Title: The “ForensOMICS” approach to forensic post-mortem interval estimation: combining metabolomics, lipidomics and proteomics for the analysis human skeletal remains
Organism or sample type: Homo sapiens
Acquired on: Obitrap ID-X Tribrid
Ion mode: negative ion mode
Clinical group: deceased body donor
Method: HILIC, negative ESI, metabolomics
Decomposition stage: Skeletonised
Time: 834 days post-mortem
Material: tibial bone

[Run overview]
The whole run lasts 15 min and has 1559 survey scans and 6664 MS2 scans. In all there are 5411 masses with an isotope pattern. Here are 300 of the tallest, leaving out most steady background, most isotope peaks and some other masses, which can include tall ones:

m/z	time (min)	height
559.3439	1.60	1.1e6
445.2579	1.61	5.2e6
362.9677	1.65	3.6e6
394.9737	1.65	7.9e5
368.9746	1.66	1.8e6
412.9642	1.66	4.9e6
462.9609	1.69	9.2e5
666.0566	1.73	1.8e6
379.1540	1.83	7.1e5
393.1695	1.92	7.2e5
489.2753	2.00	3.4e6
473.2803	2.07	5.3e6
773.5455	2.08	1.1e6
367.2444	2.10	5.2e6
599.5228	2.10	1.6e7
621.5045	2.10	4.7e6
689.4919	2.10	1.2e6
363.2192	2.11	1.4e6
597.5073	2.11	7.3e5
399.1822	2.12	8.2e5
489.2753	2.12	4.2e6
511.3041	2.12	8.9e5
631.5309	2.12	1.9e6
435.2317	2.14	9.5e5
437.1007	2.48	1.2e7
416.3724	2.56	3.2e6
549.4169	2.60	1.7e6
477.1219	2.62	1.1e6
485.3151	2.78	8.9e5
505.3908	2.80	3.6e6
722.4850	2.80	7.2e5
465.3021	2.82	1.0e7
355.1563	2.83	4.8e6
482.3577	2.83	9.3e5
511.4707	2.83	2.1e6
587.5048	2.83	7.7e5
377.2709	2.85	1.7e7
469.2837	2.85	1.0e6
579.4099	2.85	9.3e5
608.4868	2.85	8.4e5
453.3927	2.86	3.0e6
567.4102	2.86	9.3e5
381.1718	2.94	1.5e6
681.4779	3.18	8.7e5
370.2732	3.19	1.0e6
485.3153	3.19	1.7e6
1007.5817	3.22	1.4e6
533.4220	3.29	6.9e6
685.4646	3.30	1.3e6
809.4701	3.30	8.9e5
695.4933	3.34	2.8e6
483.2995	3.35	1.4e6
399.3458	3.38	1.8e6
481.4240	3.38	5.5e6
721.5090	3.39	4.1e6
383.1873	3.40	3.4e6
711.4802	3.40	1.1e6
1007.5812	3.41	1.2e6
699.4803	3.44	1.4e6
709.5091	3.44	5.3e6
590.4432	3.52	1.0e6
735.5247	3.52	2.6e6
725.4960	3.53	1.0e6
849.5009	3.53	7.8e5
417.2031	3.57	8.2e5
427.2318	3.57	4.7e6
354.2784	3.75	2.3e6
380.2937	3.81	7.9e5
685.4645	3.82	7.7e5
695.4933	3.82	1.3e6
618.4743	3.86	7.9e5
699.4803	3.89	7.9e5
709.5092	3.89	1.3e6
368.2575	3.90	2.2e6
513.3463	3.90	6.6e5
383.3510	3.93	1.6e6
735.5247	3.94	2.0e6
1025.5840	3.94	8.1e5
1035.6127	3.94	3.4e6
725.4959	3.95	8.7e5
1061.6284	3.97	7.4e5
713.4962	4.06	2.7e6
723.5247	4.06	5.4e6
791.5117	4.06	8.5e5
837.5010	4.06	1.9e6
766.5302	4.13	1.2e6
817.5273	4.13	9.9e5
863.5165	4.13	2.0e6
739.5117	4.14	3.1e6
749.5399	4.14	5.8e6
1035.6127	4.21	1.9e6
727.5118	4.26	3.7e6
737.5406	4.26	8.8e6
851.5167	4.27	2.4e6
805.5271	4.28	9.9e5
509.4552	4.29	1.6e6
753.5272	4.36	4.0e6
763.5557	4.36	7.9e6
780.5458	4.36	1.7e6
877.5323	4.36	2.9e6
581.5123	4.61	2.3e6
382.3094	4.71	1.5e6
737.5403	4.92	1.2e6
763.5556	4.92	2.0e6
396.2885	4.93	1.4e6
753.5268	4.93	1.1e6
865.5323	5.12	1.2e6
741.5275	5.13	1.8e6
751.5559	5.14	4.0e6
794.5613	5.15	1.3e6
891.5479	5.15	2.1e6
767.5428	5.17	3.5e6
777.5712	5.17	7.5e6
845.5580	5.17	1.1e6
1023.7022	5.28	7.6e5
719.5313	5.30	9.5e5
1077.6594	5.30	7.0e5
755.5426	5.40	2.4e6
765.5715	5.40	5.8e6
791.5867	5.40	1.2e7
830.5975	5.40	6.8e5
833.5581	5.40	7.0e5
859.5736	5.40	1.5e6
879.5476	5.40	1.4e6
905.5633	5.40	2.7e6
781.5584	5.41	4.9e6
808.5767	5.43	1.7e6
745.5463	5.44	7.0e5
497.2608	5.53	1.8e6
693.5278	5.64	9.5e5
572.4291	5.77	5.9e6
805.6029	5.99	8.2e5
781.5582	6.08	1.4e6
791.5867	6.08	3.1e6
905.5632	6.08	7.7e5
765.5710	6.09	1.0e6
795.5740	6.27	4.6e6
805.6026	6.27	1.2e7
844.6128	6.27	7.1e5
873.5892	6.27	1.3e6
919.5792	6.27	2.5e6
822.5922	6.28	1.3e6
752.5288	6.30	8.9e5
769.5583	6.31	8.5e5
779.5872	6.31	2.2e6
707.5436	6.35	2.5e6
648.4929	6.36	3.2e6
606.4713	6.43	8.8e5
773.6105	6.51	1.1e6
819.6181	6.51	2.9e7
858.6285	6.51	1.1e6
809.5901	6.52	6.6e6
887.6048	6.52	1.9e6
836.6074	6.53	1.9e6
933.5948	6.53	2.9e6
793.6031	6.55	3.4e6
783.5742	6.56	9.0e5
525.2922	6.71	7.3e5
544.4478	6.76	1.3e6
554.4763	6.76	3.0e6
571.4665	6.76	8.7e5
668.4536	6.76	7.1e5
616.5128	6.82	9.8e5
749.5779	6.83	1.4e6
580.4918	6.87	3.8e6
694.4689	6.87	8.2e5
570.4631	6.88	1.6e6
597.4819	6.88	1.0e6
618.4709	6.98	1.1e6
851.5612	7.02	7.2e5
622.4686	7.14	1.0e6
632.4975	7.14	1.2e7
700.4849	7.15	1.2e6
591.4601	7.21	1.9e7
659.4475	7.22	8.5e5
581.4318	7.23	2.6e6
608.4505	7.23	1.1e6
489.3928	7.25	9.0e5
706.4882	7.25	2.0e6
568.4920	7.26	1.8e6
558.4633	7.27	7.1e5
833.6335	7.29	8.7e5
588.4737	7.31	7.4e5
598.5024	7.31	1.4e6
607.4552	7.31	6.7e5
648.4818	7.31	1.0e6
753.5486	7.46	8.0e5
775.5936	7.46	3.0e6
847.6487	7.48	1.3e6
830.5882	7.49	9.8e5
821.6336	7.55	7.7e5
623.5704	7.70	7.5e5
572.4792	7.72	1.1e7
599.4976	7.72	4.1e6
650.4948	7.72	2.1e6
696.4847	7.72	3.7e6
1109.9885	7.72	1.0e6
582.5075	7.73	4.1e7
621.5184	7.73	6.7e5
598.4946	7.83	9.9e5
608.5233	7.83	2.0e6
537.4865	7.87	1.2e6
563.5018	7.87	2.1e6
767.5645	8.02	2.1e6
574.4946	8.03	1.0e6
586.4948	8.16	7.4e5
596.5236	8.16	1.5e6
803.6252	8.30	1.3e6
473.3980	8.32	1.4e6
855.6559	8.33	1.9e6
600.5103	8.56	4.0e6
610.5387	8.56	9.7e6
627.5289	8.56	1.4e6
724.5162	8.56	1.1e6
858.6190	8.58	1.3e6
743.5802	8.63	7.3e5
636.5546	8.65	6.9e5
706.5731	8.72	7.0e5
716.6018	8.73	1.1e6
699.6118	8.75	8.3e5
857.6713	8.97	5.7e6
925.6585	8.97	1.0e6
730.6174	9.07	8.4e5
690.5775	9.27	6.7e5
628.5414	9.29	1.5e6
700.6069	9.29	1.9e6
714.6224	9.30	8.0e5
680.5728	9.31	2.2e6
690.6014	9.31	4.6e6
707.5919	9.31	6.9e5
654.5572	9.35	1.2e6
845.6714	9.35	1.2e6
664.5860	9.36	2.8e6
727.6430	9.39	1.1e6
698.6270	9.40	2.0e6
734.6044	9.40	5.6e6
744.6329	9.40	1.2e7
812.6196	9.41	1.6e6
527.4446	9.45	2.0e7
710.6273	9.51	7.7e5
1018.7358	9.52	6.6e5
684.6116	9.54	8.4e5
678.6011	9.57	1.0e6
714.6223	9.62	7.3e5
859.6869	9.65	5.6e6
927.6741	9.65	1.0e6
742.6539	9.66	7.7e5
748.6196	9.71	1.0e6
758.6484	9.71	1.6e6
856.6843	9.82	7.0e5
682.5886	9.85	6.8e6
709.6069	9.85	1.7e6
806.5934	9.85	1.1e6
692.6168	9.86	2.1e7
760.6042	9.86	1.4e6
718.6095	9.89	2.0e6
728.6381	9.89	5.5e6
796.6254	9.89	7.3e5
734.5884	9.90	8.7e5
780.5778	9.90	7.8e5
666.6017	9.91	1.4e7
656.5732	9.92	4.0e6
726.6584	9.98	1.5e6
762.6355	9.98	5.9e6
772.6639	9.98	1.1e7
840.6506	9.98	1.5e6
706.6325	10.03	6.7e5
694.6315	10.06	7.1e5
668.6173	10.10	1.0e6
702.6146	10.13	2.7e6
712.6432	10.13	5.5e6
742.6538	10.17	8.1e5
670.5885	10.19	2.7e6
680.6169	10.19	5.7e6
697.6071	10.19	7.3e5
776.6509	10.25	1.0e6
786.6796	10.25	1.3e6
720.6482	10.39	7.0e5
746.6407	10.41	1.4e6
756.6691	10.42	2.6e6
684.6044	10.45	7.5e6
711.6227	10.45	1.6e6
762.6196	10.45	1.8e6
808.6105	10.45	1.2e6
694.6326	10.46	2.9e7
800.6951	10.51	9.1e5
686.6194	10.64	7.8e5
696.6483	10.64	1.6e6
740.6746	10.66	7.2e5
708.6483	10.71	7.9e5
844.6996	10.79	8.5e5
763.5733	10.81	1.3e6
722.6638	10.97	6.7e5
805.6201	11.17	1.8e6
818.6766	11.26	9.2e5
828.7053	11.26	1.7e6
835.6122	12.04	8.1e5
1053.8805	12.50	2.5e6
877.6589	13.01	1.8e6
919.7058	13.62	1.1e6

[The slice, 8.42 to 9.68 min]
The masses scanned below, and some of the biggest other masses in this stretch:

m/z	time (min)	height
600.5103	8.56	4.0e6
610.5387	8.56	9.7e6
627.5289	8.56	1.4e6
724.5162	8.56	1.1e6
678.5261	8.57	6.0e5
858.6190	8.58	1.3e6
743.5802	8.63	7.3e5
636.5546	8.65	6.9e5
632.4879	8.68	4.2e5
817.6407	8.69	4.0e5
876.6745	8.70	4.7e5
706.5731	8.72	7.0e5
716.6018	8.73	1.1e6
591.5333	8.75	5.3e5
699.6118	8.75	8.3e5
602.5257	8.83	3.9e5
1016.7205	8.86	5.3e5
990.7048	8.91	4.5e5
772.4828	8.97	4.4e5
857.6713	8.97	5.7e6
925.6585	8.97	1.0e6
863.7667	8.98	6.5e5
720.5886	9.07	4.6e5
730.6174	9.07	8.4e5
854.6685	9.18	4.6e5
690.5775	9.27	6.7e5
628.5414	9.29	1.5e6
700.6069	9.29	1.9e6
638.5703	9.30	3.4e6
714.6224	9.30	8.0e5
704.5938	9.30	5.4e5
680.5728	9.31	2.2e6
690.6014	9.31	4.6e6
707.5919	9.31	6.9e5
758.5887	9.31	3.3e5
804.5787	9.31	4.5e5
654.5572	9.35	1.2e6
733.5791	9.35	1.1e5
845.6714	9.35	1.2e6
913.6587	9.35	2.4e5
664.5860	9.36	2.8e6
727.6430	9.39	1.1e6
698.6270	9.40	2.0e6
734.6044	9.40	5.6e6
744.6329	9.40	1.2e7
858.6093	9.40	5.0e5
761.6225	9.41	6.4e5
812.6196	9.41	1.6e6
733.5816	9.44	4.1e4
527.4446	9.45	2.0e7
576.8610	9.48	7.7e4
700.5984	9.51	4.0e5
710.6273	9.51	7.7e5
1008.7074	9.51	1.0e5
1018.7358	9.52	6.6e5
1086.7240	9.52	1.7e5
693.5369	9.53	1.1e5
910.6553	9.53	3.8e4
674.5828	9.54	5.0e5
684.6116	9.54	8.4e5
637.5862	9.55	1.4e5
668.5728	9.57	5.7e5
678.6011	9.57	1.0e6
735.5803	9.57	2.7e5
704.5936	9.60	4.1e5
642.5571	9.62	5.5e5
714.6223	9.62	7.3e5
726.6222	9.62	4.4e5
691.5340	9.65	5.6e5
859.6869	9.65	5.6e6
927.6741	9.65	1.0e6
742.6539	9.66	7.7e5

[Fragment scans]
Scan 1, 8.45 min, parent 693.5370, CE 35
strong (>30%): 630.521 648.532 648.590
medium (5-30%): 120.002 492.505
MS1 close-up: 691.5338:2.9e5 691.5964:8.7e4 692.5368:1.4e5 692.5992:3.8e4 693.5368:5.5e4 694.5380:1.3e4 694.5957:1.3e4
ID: Likely inorganic or metal-containing ion.

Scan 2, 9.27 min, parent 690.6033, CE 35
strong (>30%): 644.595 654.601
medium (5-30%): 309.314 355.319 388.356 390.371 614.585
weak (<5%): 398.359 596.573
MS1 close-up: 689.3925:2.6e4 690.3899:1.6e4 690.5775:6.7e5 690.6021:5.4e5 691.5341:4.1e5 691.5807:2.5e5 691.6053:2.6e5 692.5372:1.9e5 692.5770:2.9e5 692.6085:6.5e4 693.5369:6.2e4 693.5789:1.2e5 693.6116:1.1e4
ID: Ion formula probably C43H80NO5-. The spectrum may be mixed.
Annotated peaks: 309.314: C21H41O-; 355.319: C22H43O3-; 388.356: C26H46NO-; 390.371: C26H48NO-; 398.359: C24H48NO3-; 596.573: C41H74NO- (C2H6O4 lost); 614.585: C41H76NO2- (C2H4O3 lost); 644.595: C42H78NO3- (CH2O2 lost)

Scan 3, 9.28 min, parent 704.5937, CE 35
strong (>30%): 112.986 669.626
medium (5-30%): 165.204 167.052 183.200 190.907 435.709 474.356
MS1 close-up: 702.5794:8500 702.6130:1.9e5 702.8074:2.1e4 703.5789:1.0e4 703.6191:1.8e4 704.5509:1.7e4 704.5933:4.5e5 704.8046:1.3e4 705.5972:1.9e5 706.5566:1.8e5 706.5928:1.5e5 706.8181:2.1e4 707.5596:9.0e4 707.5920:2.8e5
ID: Ion formula C41H83ClNO5-; adduct and structure open. This scan alone may not settle the call. Much of the strong signal is not assigned to this ion.

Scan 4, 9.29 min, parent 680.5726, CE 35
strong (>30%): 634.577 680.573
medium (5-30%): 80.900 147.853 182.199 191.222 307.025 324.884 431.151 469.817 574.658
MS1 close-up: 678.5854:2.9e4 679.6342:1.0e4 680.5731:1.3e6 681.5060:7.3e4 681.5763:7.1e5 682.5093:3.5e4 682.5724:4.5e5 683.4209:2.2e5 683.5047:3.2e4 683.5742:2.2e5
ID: Elutes with scan 2, and together they fit one molecule, C42H79NO3, as [M+HCOO]- there and [M+Cl]- here. Going by this scan only: Likely inorganic or metal-containing ion.

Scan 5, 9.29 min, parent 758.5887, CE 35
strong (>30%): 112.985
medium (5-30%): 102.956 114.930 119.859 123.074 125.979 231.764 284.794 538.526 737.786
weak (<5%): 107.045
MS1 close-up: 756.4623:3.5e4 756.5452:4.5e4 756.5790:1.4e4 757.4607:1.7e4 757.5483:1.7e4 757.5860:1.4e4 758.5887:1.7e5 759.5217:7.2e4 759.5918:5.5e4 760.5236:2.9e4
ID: Comes out with scan 2, and together they fit one molecule, C42H79NO3, as [M+HCOO]- there and [M+HCOO+HCOONa]- here. So this ion is probably C44H81NNaO7-.
Annotated peaks: 112.985: C2H2NaO4-; 125.979: C2HNNaO4-

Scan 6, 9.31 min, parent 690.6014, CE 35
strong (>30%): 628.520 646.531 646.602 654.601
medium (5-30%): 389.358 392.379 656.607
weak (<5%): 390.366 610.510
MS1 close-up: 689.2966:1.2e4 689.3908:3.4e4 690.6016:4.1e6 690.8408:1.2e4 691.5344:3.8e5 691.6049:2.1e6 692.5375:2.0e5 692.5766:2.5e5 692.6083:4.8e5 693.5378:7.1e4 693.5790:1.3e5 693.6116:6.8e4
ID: Comes out with scan 3, and the two masses fit one molecule, C41H83NO5, as [M+Cl]- there and [M+Na-2H]- here. Without that clue: Ion formula probably C43H80NO5-. This scan alone may not settle the call. Much of the strong signal is not assigned to this ion.

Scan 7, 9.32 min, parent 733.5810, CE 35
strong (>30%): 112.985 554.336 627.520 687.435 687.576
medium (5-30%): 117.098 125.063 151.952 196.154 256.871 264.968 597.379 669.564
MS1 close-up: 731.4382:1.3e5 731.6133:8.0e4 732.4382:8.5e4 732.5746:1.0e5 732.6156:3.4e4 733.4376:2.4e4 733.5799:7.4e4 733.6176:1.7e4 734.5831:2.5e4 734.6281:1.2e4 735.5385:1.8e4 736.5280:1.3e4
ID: Neutral losses: CH2O2 to 687.576, CH2O2 + H2O to 669.564.

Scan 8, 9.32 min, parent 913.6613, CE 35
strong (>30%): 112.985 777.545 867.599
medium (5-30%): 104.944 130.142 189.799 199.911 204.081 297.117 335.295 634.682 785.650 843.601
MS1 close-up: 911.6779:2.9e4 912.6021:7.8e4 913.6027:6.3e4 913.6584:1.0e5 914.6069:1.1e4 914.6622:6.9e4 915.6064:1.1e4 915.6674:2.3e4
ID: Ion formula probably C48H95N2NaO10P-. This ion alone may not settle the call.
Annotated peaks: 112.985: C2H2NaO4-; 204.081: C15H10N-; 335.295: C22H39O2-; 634.682: C43H88NO-; 867.599: C47H89NaO10P- (CH6N2 lost)

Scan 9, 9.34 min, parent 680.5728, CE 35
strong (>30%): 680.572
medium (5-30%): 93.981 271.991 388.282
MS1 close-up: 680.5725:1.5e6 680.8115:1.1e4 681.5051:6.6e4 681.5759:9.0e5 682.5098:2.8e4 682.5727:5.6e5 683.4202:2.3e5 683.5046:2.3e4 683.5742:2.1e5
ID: Appears at about the same time as scan 2, and together they fit one molecule, C42H79NO3, as [M+HCOO]- there and [M+Cl]- here. Going by this scan only: Likely inorganic or metal-containing ion. This scan alone may not settle the call.

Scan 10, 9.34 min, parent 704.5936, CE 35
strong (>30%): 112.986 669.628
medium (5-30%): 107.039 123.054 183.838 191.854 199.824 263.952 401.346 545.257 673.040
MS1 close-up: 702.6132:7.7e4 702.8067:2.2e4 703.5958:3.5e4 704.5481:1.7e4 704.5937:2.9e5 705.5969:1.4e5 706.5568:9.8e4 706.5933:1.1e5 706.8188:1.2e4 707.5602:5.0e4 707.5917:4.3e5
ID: Ion formula C41H83ClNO5-; adduct and structure open. This scan alone may not settle the call. Much of the strong signal is not assigned to this ion.

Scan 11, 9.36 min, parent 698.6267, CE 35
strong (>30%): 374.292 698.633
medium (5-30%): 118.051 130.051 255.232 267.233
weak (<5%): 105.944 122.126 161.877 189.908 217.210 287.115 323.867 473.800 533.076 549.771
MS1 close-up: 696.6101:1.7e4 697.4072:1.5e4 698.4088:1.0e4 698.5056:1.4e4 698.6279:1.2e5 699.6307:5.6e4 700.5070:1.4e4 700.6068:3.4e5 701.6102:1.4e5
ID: Ion C42H84NO6-, likely [M-H]- of C42H85NO6; structure open.
Annotated peaks: 118.051: C4H8NO3-; 130.051: C5H8NO3-; 255.232: C16H31O2-; 267.233: C17H31O2-; 374.292: C20H40NO5-; 698.633: C42H84NO6- precursor

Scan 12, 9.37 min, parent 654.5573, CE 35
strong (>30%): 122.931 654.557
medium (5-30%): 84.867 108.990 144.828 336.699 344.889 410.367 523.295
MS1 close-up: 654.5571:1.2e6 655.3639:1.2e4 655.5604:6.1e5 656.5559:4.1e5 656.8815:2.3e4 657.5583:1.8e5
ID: Likely inorganic or metal-containing ion.

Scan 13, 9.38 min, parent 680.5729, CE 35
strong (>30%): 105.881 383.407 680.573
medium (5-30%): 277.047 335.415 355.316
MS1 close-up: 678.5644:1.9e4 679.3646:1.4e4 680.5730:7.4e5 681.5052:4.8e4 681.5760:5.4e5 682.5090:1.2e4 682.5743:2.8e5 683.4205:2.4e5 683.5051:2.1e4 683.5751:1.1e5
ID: Elutes with scan 2, and the two masses fit one molecule, C42H79NO3, as [M+HCOO]- there and [M+Cl]- here. From this scan alone: Likely inorganic or metal-containing ion. This scan alone may not settle the call.

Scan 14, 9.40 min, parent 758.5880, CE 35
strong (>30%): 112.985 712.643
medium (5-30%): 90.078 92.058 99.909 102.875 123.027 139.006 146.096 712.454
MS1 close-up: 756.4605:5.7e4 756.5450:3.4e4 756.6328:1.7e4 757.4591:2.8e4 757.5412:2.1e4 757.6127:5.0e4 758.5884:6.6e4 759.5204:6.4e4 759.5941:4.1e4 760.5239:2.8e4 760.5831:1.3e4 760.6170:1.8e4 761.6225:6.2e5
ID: Comes out with scan 2, and the two masses fit one molecule, C42H79NO3, as [M+HCOO]- there and [M+HCOO+HCOONa]- here. The ion is then C44H81NNaO7-.

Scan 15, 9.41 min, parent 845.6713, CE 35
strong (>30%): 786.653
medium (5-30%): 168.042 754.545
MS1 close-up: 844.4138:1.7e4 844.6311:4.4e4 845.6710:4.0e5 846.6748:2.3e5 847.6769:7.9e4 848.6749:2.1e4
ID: A weak lead: PE-Cer 43:1;O2, C45H91N2O6P, [M+CH3COO]-. This scan alone may not settle the call.
Annotated peaks: 168.042: C4H11NO4P-

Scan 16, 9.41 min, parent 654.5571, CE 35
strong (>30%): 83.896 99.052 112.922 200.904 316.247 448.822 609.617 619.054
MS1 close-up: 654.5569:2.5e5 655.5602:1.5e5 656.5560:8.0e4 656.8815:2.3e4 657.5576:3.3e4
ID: Likely inorganic or metal-containing ion.

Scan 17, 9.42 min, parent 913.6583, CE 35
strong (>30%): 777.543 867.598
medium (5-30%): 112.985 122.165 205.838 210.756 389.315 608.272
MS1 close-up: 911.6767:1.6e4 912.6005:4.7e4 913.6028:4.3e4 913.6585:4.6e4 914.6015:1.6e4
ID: Ion formula probably C48H95N2NaO10P-. This ion alone may not settle the call.
Annotated peaks: 112.985: C2H2NaO4-; 867.598: C47H89NaO10P- (CH6N2 lost)

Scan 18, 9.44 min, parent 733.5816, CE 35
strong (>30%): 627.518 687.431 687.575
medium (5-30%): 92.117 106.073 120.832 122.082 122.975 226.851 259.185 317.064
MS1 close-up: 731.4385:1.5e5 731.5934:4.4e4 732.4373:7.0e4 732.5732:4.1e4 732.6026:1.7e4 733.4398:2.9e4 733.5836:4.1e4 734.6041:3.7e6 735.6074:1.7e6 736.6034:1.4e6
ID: Neutral losses: CH2O2 to 687.575.

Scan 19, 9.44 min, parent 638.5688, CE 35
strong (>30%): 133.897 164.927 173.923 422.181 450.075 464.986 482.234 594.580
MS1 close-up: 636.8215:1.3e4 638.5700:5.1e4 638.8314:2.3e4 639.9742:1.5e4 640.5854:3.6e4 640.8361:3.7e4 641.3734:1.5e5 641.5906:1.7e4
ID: Likely inorganic or metal-containing ion.

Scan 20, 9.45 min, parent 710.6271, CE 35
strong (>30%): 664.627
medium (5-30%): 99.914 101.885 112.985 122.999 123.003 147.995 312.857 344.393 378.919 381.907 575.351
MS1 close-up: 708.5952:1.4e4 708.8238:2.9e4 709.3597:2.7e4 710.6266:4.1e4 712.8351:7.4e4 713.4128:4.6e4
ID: Ion formula probably C43H84NO6-. This scan alone may not settle the call. Much of the strong signal is not assigned to this ion.

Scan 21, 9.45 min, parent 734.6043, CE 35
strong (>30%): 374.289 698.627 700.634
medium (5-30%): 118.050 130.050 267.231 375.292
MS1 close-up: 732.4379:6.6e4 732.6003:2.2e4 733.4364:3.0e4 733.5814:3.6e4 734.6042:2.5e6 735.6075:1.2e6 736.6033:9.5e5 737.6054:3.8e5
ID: Appears at about the same time as scan 11, and together they fit one molecule, C42H85NO6, as [M-H]- there and [M+Cl]- here. A weak lead: Cer 42:0;O5, C42H85NO6, [M+Cl]-.
Annotated peaks: 118.050: C4H8NO3-; 130.050: C5H8NO3-; 267.231: C17H31O2-; 374.289: C20H40NO5-; 698.627: C42H84NO6- (HCl lost)

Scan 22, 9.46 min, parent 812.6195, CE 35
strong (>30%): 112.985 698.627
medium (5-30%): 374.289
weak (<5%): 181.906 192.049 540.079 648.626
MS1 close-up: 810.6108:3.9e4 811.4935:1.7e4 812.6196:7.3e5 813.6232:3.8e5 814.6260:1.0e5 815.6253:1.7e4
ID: Appears at about the same time as scan 21, and together they fit one molecule, C42H85NO6, as [M+Cl]- there and [M+CF3COO]- here. So this ion is probably C44H85F3NO8-.
Annotated peaks: 112.985: C2F3O2-

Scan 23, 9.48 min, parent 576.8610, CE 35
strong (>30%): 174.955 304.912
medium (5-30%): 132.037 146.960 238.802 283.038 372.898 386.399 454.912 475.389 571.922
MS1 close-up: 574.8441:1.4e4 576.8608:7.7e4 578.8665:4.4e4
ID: Likely inorganic or metal-containing ion.

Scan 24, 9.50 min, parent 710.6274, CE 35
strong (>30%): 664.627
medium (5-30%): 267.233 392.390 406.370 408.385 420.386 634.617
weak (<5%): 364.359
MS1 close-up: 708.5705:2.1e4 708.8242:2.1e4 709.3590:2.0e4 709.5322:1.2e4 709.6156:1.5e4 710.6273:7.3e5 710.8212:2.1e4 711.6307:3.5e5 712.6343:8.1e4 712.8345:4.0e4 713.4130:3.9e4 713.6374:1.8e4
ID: A weak lead: Cer 42:1;O3, C42H83NO4, [M+HCOO]-.
Annotated peaks: 267.233: C17H31O2-; 364.359: C24H46NO-; 392.390: C26H50NO-; 406.370: C26H48NO2-; 408.385: C26H50NO2-; 420.386: C27H50NO2-; 634.617: C41H80NO3- (C2H4O3 lost); 664.627: C42H82NO4- (CH2O2 lost)

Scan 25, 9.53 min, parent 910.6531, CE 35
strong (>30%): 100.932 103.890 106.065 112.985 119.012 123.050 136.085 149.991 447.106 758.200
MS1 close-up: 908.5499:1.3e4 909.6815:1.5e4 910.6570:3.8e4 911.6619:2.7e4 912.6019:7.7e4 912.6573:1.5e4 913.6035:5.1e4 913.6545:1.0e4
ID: Ion formula probably C51H93NO10P-. Much of the strong signal is not assigned to this ion.

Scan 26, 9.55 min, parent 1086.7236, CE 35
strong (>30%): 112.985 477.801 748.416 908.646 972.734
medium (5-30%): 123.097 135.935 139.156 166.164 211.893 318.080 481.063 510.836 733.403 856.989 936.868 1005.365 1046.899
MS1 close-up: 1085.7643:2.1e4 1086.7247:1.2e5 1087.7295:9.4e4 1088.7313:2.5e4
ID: Ion formula probably C56H105NNaO17-. This ion alone may not settle the call.

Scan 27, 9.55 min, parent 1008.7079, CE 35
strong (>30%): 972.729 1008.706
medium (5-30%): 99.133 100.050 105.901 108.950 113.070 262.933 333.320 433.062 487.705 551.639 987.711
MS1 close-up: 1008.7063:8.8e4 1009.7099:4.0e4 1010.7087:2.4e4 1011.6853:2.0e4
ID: Neutral losses: HCl to 972.729.

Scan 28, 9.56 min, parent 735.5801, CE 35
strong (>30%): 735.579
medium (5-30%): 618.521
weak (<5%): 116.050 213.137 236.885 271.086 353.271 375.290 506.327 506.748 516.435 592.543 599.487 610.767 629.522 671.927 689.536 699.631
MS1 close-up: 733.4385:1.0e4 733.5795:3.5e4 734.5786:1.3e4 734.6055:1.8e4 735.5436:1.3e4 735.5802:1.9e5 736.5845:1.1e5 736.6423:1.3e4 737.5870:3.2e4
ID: Formula candidates: C43H80N2O5P-, score 0.09. Neutral losses: C2H6O to 689.536.

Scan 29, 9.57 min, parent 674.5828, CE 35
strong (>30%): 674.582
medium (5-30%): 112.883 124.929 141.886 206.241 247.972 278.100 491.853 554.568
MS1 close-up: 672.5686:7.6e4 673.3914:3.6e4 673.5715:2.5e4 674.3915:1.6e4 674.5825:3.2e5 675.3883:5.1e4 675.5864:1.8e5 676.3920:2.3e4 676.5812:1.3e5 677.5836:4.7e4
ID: Likely inorganic or metal-containing ion.

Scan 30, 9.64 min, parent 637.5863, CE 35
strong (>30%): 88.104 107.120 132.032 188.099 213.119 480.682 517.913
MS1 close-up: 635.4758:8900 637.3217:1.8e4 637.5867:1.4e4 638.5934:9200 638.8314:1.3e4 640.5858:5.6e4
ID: Ion formula probably C39H77N2O4-. This scan alone may not settle the call. Much of the strong signal is not assigned to this ion. The spectrum may be mixed.

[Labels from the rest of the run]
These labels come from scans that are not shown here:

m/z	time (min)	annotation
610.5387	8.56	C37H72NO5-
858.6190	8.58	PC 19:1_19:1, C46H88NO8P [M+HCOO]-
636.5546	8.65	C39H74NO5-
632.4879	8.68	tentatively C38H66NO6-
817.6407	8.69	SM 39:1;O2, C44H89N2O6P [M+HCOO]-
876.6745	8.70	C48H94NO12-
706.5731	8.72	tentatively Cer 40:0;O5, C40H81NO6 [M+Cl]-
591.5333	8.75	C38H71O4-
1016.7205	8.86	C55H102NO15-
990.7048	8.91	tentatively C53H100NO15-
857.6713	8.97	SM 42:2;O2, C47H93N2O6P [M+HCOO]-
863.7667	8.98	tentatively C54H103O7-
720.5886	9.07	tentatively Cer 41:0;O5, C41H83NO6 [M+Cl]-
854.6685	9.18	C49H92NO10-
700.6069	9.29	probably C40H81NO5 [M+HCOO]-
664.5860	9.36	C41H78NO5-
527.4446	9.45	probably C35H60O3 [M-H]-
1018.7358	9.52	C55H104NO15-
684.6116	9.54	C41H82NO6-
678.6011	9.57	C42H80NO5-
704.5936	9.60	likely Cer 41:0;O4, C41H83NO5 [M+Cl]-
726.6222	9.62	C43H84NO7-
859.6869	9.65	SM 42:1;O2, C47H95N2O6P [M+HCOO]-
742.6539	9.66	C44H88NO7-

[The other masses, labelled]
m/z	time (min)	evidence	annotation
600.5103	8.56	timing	probably [M+Cl]- of the molecule that gives 610.5387 (C36H71NO3)
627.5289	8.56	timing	probably [M+NO3]- of the molecule that gives 610.5387 (C36H71NO3)
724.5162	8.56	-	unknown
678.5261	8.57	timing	probably [M+HCOO+HCOONa]- of the molecule that gives 610.5387 (C36H71NO3)
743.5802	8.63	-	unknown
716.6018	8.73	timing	probably [M+HCOO]- of the molecule that gives 706.5731 (tentatively Cer 40:0;O5)
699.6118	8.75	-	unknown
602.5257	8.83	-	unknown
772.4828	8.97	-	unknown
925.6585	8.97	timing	probably [M+HCOO+HCOONa]- of the molecule that gives 857.6713 (SM 42:2;O2)
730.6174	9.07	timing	probably [M+HCOO]- of the molecule that gives 720.5886 (tentatively Cer 41:0;O5)
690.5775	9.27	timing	probably [M+Cl]- of the molecule that gives 700.6069 (C40H81NO5)
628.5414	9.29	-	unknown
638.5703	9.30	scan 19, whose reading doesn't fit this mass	unknown
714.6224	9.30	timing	probably [M+HCOO]- of the molecule that gives 704.5938 (C41H83NO5)
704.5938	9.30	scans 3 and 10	probably C41H83ClNO5- (the spectrum may be mixed), which with 714.6224 fits [M+Cl]- of C41H83NO5
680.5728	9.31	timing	probably [M+Cl]- of the molecule that gives 690.6014 (tentatively C42H79NO3)
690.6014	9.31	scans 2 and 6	tentatively C43H80NO5- (the spectrum may be mixed), which with 680.5728, 707.5919 and 758.5887 fits [M+HCOO]- of C42H79NO3
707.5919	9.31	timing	probably [M+NO3]- of the molecule that gives 690.6014 (tentatively C42H79NO3)
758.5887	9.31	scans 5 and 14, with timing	probably [M+HCOO+HCOONa]- of the molecule that gives 690.6014 (tentatively C42H79NO3)
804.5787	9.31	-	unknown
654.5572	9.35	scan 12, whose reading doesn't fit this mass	unknown
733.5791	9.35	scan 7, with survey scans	probably an isotope peak of 732.5737
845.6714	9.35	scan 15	tentatively PE-Cer 43:1;O2, C45H91N2O6P [M+CH3COO]-
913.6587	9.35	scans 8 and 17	tentatively C48H95N2NaO10P-
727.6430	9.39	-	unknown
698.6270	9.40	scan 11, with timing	probably [M-H]- of the molecule that gives 734.6044 (tentatively Cer 42:0;O5)
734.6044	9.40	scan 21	tentatively Cer 42:0;O5, C42H85NO6 [M+Cl]-
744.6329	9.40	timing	probably [M+HCOO]- of the molecule that gives 734.6044 (tentatively Cer 42:0;O5)
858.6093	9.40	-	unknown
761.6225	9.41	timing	probably [M+NO3]- of the molecule that gives 734.6044 (tentatively Cer 42:0;O5)
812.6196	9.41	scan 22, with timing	probably [M+CF3COO]- of the molecule that gives 734.6044 (tentatively Cer 42:0;O5)
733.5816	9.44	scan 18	unknown
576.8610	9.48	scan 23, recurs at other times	probably an inorganic or metal-containing ion (perhaps background, or a peak's tail)
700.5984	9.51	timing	probably [M+Cl]- of the molecule that gives 710.6273 (tentatively Cer 42:1;O3)
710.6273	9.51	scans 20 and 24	tentatively Cer 42:1;O3, C42H83NO4 [M+HCOO]-
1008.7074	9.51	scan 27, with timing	probably [M+Cl]- of the molecule that gives 1018.7358 (C54H103NO13)
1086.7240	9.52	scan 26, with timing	probably [M+HCOO+HCOONa]- of the molecule that gives 1018.7358 (C54H103NO13)
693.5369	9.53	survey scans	probably an isotope peak of 691.5340
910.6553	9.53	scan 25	tentatively C51H93NO10P- (the spectrum may be mixed)
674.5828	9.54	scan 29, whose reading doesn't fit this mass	unknown
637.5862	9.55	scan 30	tentatively C39H77N2O4- (the spectrum may be mixed)
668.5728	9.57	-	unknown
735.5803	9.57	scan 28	unknown
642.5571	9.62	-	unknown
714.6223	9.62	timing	probably [M+HCOO]- of the molecule that gives 704.5936 (likely Cer 41:0;O4)
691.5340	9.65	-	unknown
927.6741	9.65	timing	probably [M+HCOO+HCOONa]- of the molecule that gives 859.6869 (SM 42:1;O2)

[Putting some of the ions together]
- At 8.56 min, 4 masses probably come from one molecule, C36H71NO3: 610.5387 [M+HCOO]-, 600.5103 [M+Cl]-, 627.5289 [M+NO3]- and 678.5261 [M+HCOO+HCOONa]-.
- At 8.72 min, 2 masses probably come from one molecule, tentatively Cer 40:0;O5 (C40H81NO6): 706.5731 [M+Cl]- and 716.6018 [M+HCOO]-.
- At 8.97 min, 2 masses probably come from one molecule, SM 42:2;O2 (C47H93N2O6P): 857.6713 [M+HCOO]- and 925.6585 [M+HCOO+HCOONa]-.
- At 9.07 min, 2 masses probably come from one molecule, tentatively Cer 41:0;O5 (C41H83NO6): 720.5886 [M+Cl]- and 730.6174 [M+HCOO]-.
- At 9.29 min, 2 masses probably come from one molecule, C40H81NO5: 700.6069 [M+HCOO]- and 690.5775 [M+Cl]-.
- At 9.30 min, 2 masses probably come from one molecule, C41H83NO5: 704.5938 [M+Cl]- and 714.6224 [M+HCOO]-.
- At 9.31 min, 4 masses probably come from one molecule, C42H79NO3: 690.6014 [M+HCOO]-, 680.5728 [M+Cl]-, 707.5919 [M+NO3]- and 758.5887 [M+HCOO+HCOONa]-.
- At 9.40 min, 5 masses probably come from one molecule, tentatively Cer 42:0;O5 (C42H85NO6): 734.6044 [M+Cl]-, 698.6270 [M-H]-, 744.6329 [M+HCOO]-, 761.6225 [M+NO3]- and 812.6196 [M+CF3COO]-.
- At 9.51 min, 2 masses probably come from one molecule, tentatively Cer 42:1;O3 (C42H83NO4): 710.6273 [M+HCOO]- and 700.5984 [M+Cl]-.
- At 9.52 min, 3 masses probably come from one molecule, C54H103NO13: 1018.7358 [M+HCOO]-, 1008.7074 [M+Cl]- and 1086.7240 [M+HCOO+HCOONa]-.
- At 9.60 min, 2 masses probably come from one molecule, likely Cer 41:0;O4 (C41H83NO5): 704.5936 [M+Cl]- and 714.6223 [M+HCOO]-.
- At 9.65 min, 2 masses probably come from one molecule, SM 42:1;O2 (C47H95N2O6P): 859.6869 [M+HCOO]- and 927.6741 [M+HCOO+HCOONa]-.